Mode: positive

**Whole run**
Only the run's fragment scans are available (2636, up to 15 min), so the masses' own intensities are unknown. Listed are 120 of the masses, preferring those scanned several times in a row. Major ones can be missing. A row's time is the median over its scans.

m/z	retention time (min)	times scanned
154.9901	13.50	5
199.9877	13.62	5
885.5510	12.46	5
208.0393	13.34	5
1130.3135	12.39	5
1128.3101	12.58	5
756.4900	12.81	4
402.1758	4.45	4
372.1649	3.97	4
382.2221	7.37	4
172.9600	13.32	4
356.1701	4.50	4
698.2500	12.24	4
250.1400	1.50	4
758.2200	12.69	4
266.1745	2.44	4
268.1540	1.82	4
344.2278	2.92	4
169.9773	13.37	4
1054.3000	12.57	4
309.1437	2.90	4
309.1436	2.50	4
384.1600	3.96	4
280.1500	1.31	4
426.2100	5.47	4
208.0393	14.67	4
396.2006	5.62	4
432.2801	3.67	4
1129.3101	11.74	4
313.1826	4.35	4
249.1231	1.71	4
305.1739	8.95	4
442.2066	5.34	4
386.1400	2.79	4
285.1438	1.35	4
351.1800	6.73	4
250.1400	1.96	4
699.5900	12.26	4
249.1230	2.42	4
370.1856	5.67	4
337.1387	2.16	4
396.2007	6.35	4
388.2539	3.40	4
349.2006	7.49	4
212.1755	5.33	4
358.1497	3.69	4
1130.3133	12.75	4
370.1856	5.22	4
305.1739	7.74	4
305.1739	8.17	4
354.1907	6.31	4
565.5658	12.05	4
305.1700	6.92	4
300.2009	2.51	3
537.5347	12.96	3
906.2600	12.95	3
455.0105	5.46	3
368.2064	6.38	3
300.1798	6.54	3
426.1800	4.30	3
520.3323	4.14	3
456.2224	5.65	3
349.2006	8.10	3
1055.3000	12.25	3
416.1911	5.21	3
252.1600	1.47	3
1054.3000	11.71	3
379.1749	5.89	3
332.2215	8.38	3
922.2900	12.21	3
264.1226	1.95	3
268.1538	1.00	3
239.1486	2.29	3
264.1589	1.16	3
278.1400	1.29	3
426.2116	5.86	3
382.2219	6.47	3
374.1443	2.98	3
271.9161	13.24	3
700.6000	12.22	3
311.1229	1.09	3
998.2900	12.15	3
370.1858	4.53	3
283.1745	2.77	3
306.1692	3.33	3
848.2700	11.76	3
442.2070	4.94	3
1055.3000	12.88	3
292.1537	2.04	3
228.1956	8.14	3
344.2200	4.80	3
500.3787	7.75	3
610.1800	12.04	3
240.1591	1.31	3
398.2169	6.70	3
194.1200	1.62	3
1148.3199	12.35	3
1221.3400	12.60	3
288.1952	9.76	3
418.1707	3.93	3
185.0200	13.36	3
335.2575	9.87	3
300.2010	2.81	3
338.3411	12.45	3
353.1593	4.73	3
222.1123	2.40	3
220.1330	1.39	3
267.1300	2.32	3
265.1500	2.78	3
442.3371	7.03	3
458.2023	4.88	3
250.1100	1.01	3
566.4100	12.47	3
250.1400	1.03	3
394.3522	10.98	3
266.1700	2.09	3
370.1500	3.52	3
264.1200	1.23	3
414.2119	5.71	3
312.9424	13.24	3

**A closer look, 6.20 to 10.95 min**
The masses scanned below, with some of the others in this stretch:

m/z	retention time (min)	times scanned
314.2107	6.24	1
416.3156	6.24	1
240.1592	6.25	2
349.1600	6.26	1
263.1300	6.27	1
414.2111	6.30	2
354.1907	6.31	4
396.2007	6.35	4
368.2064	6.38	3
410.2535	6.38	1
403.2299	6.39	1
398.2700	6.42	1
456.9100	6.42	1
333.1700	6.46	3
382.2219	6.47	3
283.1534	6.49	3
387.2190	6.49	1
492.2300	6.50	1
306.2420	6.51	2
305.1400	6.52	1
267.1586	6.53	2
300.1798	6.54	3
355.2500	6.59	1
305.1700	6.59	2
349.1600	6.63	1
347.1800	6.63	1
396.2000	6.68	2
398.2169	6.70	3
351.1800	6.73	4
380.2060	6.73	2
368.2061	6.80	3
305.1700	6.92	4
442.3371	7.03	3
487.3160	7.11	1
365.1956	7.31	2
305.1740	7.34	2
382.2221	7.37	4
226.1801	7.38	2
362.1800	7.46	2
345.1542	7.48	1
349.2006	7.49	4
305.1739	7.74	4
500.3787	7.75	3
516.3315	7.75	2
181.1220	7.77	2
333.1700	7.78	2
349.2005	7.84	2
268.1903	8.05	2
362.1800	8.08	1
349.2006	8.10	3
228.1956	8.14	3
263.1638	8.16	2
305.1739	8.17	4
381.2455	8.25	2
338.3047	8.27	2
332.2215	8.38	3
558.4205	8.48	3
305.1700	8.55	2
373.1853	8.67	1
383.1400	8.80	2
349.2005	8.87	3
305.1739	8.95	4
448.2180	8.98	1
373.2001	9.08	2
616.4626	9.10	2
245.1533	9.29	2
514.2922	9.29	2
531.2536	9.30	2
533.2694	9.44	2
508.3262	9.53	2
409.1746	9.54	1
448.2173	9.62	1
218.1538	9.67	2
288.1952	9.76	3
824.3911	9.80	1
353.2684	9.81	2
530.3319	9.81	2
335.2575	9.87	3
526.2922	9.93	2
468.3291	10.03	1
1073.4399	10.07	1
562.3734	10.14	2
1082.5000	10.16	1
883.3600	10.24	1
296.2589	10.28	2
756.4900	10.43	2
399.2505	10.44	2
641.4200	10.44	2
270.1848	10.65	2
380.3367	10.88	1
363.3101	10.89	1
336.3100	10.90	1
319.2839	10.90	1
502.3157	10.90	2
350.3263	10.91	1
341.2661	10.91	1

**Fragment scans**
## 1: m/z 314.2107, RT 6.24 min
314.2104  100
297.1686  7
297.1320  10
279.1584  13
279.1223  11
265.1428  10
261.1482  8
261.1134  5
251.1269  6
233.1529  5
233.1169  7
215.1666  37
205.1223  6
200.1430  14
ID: Composition C20H28NO2+; not identified further.

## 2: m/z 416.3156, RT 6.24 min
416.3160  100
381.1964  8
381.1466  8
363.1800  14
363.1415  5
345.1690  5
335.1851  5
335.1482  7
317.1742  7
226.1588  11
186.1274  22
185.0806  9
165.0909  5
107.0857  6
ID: Ion formula probably C26H42NO3+. This scan alone may not settle the call. (p = 0.72)

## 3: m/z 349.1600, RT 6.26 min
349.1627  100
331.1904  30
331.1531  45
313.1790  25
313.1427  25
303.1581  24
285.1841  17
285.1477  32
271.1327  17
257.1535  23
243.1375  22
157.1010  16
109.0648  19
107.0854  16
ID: Likely calcium adduct ion: CaC14H31NO4S+. (p = 0.56)

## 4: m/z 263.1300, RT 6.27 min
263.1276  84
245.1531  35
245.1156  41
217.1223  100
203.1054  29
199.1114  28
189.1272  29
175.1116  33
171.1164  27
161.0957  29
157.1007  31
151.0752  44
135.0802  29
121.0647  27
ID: Ion formula probably C15H19O4+. (p = 0.80)

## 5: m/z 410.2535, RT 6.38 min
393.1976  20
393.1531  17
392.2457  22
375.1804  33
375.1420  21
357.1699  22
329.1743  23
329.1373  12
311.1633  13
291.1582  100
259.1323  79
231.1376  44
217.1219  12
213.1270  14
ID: Tentative formulas, best first: C22H36NO6+ 0.68. Under C22H36NO6+: peaks explained: 329.1743 C20H25O4+, 291.1582 C17H23O4+, 231.1376 C15H19O2+, 213.1270 C15H17O+. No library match.

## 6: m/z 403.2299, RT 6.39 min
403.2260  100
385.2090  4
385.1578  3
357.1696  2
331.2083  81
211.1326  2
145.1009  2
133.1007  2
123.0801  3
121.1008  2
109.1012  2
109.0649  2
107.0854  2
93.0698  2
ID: Tentative formulas, best first: C24H35O3S+ 0.62. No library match.

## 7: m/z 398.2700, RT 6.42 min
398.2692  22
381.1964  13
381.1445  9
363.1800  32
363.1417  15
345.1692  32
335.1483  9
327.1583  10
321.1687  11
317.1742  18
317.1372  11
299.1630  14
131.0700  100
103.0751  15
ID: Low-mass fragments fit 131.0700 C6H11O3+, 103.0751 C5H11O2+. Formula: undetermined. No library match.

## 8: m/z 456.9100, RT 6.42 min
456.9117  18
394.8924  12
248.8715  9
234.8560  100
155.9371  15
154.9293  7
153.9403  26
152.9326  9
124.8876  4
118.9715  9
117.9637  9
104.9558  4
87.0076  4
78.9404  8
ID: Reads as inorganic or metal-containing ion. (p = 0.80)

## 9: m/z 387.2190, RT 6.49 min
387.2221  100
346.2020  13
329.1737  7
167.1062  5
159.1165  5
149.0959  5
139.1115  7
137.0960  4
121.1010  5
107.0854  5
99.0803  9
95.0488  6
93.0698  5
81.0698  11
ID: Low-mass fragments fit 139.1115 C9H15O+, 107.0854 C8H11+, 99.0803 C6H11O+, 95.0488 C6H7O+, 81.0698 C6H9+. Formula: undetermined. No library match.

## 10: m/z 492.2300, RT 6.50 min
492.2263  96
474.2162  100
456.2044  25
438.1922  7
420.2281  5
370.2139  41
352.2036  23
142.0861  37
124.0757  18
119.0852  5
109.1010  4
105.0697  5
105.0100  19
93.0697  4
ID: Low-mass fragments fit 142.0861 C7H12NO2+, 124.0757 C7H10NO+, 119.0852 C9H11+. Formula: undetermined. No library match.

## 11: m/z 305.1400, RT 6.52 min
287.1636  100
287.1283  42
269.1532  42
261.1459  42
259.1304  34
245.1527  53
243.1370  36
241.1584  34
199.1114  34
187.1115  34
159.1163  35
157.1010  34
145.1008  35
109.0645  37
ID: Mass differences fit H2O to 287.1283. Low-mass fragments fit 159.1163 C12H15+, 157.1010 C12H13+, 109.0645 C7H9O+. Formula: undetermined. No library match.

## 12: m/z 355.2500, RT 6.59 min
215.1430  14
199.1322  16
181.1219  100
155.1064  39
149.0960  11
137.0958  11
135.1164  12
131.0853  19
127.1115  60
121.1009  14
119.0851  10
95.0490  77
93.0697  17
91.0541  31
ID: Low-mass fragments fit 155.1064 C9H15O2+, 131.0853 C10H11+, 127.1115 C8H15O+, 95.0490 C6H7O+, 91.0541 C7H7+. Tentative formulas, best first: C19H36N2O2P+ 0.08. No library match.

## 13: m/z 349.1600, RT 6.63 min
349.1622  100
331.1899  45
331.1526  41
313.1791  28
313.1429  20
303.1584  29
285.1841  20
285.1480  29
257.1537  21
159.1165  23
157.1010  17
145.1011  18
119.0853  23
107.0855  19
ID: Likely calcium adduct ion: CaC14H31NO4S+. (p = 0.56)

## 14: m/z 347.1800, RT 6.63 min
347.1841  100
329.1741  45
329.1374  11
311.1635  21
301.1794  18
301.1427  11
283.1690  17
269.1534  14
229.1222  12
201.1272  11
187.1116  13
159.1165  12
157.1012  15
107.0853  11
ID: Likely calcium adduct ion: CaC15H33NO3S+. (p = 0.51)

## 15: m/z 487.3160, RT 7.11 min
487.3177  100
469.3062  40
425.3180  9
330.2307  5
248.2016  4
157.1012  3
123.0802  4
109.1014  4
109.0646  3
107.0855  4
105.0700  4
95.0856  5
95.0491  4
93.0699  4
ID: Composition C28H43N2O5+; not identified further. (p = 0.99)

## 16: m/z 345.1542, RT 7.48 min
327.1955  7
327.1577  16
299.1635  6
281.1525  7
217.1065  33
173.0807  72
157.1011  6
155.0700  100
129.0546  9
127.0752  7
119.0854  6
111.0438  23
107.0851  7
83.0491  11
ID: Possibly a dimer of the ion at 173.0807. Low-mass fragments fit 173.0807 C8H13O4+, 155.0700 C8H11O3+, 129.0546 C6H9O3+, 111.0438 C6H7O2+, 83.0491 C5H7O+. Tentative formulas, best first: C16H25O8+ 0.71. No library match.

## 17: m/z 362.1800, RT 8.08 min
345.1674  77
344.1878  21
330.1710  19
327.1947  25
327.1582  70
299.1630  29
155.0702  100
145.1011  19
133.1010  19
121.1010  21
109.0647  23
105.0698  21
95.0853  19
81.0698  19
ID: Ion formula probably C16H28NO8+. (p = 0.56)

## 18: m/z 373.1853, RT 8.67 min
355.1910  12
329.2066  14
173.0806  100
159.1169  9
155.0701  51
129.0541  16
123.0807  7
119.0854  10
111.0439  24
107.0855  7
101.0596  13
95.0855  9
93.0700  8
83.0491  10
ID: Fragment formulas: 173.0806 C8H13O4+, 155.0701 C8H11O3+, 111.0439 C6H7O2+. Ion C18H29O8+, likely [M+H]+ of C18H28O8; structure open. (p = 0.80).
Ranked candidates for C18H28O8 [M+H]+:
- O=C1CCCCC(=O)OCCOC(=O)CCCCC(=O)OCCCCO1 (in silico), p=0.12
- O=C1CCCCC(=O)OCCCCOC(=O)CCC(=O)OCCCCO1 (in silico), p=0.03
- none of these, p=0.85

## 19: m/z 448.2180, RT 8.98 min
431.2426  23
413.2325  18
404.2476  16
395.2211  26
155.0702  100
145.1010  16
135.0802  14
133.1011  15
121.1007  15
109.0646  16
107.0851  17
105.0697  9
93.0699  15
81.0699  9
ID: Ion C20H34NO10+, likely [M+NH4]+ of C20H30O10; structure open. This ion alone may not settle the call. (p = 0.88)

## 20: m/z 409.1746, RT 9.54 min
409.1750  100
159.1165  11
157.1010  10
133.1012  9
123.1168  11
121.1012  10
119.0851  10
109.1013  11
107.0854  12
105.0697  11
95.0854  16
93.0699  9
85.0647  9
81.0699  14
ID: Ion formula probably C21H26N2NaO5+. This ion alone may not settle the call. (p = 0.71)

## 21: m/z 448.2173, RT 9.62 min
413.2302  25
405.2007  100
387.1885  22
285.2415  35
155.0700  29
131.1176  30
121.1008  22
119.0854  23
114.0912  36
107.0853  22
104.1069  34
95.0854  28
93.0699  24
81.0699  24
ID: Composition C20H34NO10+; not identified further. This scan alone may not settle the call. (p = 0.97)

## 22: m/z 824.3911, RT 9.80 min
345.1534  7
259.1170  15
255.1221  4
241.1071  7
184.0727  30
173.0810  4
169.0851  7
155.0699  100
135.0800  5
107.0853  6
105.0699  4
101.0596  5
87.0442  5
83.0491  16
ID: Low-mass fragments fit 155.0699 C8H11O3+, 107.0853 C8H11+, 101.0596 C5H9O2+, 87.0442 C4H7O2+, 83.0491 C5H7O+. Formula: undetermined. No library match.

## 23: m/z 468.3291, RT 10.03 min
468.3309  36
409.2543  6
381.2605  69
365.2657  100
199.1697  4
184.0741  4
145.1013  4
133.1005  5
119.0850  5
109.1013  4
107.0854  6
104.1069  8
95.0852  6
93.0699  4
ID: Assigned product ions: 381.2605 C20H38NaO5+, 365.2657 C20H38NaO4+. Ion formula probably C24H47NNaO6+. (p = 0.53)

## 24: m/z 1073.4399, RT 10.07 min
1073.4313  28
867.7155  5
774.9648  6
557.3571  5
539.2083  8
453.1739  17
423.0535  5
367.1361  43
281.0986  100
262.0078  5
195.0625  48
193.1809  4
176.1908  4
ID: Ion C48H74NaO25+, likely [M+Na]+ of C48H74O25; structure open. (p = 0.85). Class: Carboxylic acids and derivatives. This scan alone may not settle the call.
Ranked candidates for C48H74O25 [M+Na]+:
- CC(O)CC(=O)OC(C)CC(=O)OC(C)CC(=O)OC(C)CC(=O)OC(C)CC(=O)OC(C)CC(=O)OC(C)CC(=O)OC(C)CC(=O)OC(C)CC(=O)OC(C)CC(=O)OC(C)CC(=O)OC(C)CC(=O)O (in silico), p=0.18
- none of these, p=0.82

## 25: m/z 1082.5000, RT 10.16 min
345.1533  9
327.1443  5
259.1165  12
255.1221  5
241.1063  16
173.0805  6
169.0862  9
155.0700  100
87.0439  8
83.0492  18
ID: Assigned ions: 241.1063 C12H17O5+, 155.0700 C8H11O3+, 83.0492 C5H7O+. Ion formula probably C49H80NO25+. (p = 0.53)

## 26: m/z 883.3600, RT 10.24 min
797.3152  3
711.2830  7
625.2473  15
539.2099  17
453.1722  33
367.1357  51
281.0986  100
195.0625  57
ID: Ion C40H60NaO20+, likely [M+Na]+ of C40H60O20; structure open. (p = 0.87). Class: Carboxylic acids and derivatives.
Ranked candidates for C40H60O20 [M+Na]+:
- CC1CC(=O)OC(C)CC(=O)OC(C)CC(=O)OC(C)CC(=O)OC(C)CC(=O)OC(C)CC(=O)OC(C)CC(=O)OC(C)CC(=O)OC(C)CC(=O)OC(C)CC(=O)O1 (in silico), p=0.17
- none of these, p=0.83

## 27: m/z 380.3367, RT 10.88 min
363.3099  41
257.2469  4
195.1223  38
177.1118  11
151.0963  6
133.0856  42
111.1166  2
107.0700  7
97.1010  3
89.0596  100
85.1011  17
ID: Mass differences fit NH3 to 363.3099. [M+NH4]+ of C20H42O5; probably 3,6,9,12-Tetraoxatetracosan-1-ol, CCCCCCCCCCCCOCCOCCOCCOCCO or a near isomer. (p = 0.83) Class: Organooxygen compounds.

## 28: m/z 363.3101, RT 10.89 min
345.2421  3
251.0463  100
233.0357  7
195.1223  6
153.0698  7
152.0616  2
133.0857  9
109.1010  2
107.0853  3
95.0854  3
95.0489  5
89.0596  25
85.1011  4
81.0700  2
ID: Elutes with scan 27, and the two masses fit one molecule, C20H42O5, as [M+NH4]+ there and [M+H]+ here. The ion is then C20H43O5+.

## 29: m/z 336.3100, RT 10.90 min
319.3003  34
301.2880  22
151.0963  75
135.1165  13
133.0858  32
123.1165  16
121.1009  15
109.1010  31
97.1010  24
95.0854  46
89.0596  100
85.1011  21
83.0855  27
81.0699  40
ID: [M+NH4]+ of C18H38O4; probably Triethylene Glycol Monododecyl Ether, CCCCCCCCCCCCOCCOCCOCCO or a near isomer. (p = 0.78) Class: Organooxygen compounds.

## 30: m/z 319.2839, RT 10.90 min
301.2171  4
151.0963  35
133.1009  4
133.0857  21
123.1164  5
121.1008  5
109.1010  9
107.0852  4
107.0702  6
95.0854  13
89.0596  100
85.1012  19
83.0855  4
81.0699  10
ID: Appears at about the same time as scan 29, and the two masses fit one molecule, C18H38O4, as [M+NH4]+ there and [M+H]+ here. Fragments: 151.0963 C6H15O4+, 107.0702 C4H11O3+, 85.1012 C6H13+. C18H38O4, [M+H]+: Triethylene Glycol Monododecyl Ether or an isomer (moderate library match). C(CCCCCCCCCCC)OCCOCCOCCO Branching and double-bond position are not determined by this spectrum.

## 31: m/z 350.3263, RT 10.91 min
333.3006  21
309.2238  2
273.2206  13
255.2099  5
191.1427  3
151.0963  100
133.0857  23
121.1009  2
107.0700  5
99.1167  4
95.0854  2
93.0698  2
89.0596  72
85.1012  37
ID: Mass differences fit NH3 to 333.3006. [M+NH4]+ of C19H40O4; a weak lead is 2-[2-(2-tridecoxyethoxy)ethoxy]ethanol, CCCCCCCCCCCCCOCCOCCOCCO or something close to it. (p = 0.56) Class: Organooxygen compounds.

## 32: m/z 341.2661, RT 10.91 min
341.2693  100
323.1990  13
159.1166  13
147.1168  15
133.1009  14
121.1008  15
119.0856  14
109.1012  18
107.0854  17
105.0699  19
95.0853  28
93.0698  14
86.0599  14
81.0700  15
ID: Appears at about the same time as scan 29, and the two masses fit one molecule, C18H38O4, as [M+NH4]+ there and [M+Na]+ here. From this scan alone: Low-mass fragments fit 109.1012 C8H13+, 107.0854 C8H11+, 105.0699 C8H9+, 95.0853 C7H11+, 81.0700 C6H9+. Formula: undetermined. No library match.

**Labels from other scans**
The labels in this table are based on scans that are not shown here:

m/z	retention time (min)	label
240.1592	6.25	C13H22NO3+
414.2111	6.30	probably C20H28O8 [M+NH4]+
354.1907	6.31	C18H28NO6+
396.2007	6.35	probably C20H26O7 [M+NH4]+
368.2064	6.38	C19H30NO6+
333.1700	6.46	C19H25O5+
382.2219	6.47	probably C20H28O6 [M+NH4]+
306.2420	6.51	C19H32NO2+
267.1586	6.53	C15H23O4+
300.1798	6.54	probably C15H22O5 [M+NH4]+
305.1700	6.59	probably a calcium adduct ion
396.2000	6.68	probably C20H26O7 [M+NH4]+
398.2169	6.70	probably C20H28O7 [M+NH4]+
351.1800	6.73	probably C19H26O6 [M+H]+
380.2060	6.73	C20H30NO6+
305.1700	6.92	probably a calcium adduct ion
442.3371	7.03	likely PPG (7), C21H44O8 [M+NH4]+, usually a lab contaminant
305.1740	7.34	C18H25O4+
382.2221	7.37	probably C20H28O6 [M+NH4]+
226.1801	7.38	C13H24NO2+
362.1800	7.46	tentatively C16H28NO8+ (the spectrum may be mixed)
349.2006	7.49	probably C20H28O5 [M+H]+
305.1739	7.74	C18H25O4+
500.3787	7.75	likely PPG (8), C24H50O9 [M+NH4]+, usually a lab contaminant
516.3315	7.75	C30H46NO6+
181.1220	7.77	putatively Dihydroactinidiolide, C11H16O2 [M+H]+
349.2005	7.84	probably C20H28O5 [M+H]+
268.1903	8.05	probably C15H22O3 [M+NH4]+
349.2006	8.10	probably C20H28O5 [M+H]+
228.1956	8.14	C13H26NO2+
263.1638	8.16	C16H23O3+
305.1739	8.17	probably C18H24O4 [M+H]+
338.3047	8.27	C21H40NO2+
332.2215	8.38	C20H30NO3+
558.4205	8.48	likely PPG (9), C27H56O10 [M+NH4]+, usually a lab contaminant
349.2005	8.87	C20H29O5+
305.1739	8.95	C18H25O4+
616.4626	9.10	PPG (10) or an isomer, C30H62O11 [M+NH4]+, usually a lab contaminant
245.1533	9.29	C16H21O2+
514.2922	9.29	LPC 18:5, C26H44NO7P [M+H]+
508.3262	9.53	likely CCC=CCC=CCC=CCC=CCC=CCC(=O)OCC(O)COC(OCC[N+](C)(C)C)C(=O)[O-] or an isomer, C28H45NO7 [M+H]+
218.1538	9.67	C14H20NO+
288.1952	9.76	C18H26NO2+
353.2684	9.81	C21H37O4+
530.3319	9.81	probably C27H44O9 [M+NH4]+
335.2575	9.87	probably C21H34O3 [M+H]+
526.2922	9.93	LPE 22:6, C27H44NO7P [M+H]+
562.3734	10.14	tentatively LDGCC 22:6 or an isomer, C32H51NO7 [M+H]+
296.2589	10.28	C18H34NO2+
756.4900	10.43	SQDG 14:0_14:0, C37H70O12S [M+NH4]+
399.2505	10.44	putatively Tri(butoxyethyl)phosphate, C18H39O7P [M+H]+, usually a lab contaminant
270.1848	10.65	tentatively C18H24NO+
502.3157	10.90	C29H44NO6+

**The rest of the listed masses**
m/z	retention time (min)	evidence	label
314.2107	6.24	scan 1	probably C20H28NO2+
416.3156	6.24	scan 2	tentatively C26H42NO3+
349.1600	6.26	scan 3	probably a calcium adduct ion
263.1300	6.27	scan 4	tentatively C15H19O4+
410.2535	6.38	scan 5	unassigned
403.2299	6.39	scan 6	unassigned
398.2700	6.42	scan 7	unassigned
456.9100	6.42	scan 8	probably an inorganic or metal-containing ion
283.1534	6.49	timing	probably [M+H]+ of the molecule that gives 300.1798 (C15H22O5)
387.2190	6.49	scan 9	unassigned
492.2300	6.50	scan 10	unassigned
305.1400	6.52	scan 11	unassigned
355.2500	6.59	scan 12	unassigned
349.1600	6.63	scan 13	probably a calcium adduct ion
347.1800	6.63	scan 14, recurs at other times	probably a calcium adduct ion (perhaps background, or a peak's tail)
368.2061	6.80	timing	probably [M+NH4]+ of the molecule that gives 351.1800 (C19H26O6)
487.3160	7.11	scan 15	C28H43N2O5+
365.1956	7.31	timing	probably [M+H]+ of the molecule that gives 382.2221 (C20H28O6)
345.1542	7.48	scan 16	unassigned
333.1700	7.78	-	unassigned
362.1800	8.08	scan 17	tentatively C16H28NO8+
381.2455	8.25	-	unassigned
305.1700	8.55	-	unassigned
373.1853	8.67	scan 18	probably C18H28O8 [M+H]+
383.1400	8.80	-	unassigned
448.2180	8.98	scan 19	probably C20H30O10 [M+NH4]+
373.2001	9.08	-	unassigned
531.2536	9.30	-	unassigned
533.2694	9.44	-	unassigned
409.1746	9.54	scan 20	tentatively C21H26N2NaO5+
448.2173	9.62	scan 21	probably C20H34NO10+
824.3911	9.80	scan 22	unassigned
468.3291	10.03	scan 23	tentatively C24H47NNaO6+
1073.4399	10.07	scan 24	probably C48H74O25 [M+Na]+
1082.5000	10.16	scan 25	tentatively C49H80NO25+
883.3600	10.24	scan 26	probably C40H60O20 [M+Na]+
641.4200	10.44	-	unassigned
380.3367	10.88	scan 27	likely 3,6,9,12-Tetraoxatetracosan-1-ol or an isomer, C20H42O5 [M+NH4]+, usually a lab contaminant
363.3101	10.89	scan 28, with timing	probably [M+H]+ of the molecule that gives 380.3367 (likely 3,6,9,12-Tetraoxatetracosan-1-ol or an isomer), usually a lab contaminant
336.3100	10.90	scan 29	likely Triethylene Glycol Monododecyl Ether or an isomer, C18H38O4 [M+NH4]+, usually a lab contaminant
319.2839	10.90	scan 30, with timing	probably [M+H]+ of the molecule that gives 336.3100 (likely Triethylene Glycol Monododecyl Ether or an isomer), usually a lab contaminant
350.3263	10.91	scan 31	tentatively 2-[2-(2-tridecoxyethoxy)ethoxy]ethanol or an isomer, C19H40O4 [M+NH4]+, usually a lab contaminant
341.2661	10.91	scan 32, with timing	probably [M+Na]+ of the molecule that gives 336.3100 (likely Triethylene Glycol Monododecyl Ether or an isomer), usually a lab contaminant

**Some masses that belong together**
- At 6.54 min, 2 masses probably come from one molecule, C15H22O5: 300.1798 [M+NH4]+ and 283.1534 [M+H]+.
- At 6.73 min, 2 masses probably come from one molecule, C19H26O6: 351.1800 [M+H]+ and 368.2061 [M+NH4]+.
- At 7.37 min, 2 masses probably come from one molecule, C20H28O6: 382.2221 [M+NH4]+ and 365.1956 [M+H]+.
- At 10.88 min, 2 masses probably come from one molecule, likely 3,6,9,12-Tetraoxatetracosan-1-ol or an isomer (C20H42O5), usually a lab contaminant: 380.3367 [M+NH4]+ and 363.3101 [M+H]+.
- At 10.90 min, 3 masses probably come from one molecule, likely Triethylene Glycol Monododecyl Ether or an isomer (C18H38O4), usually a lab contaminant: 336.3100 [M+NH4]+, 319.2839 [M+H]+ and 341.2661 [M+Na]+.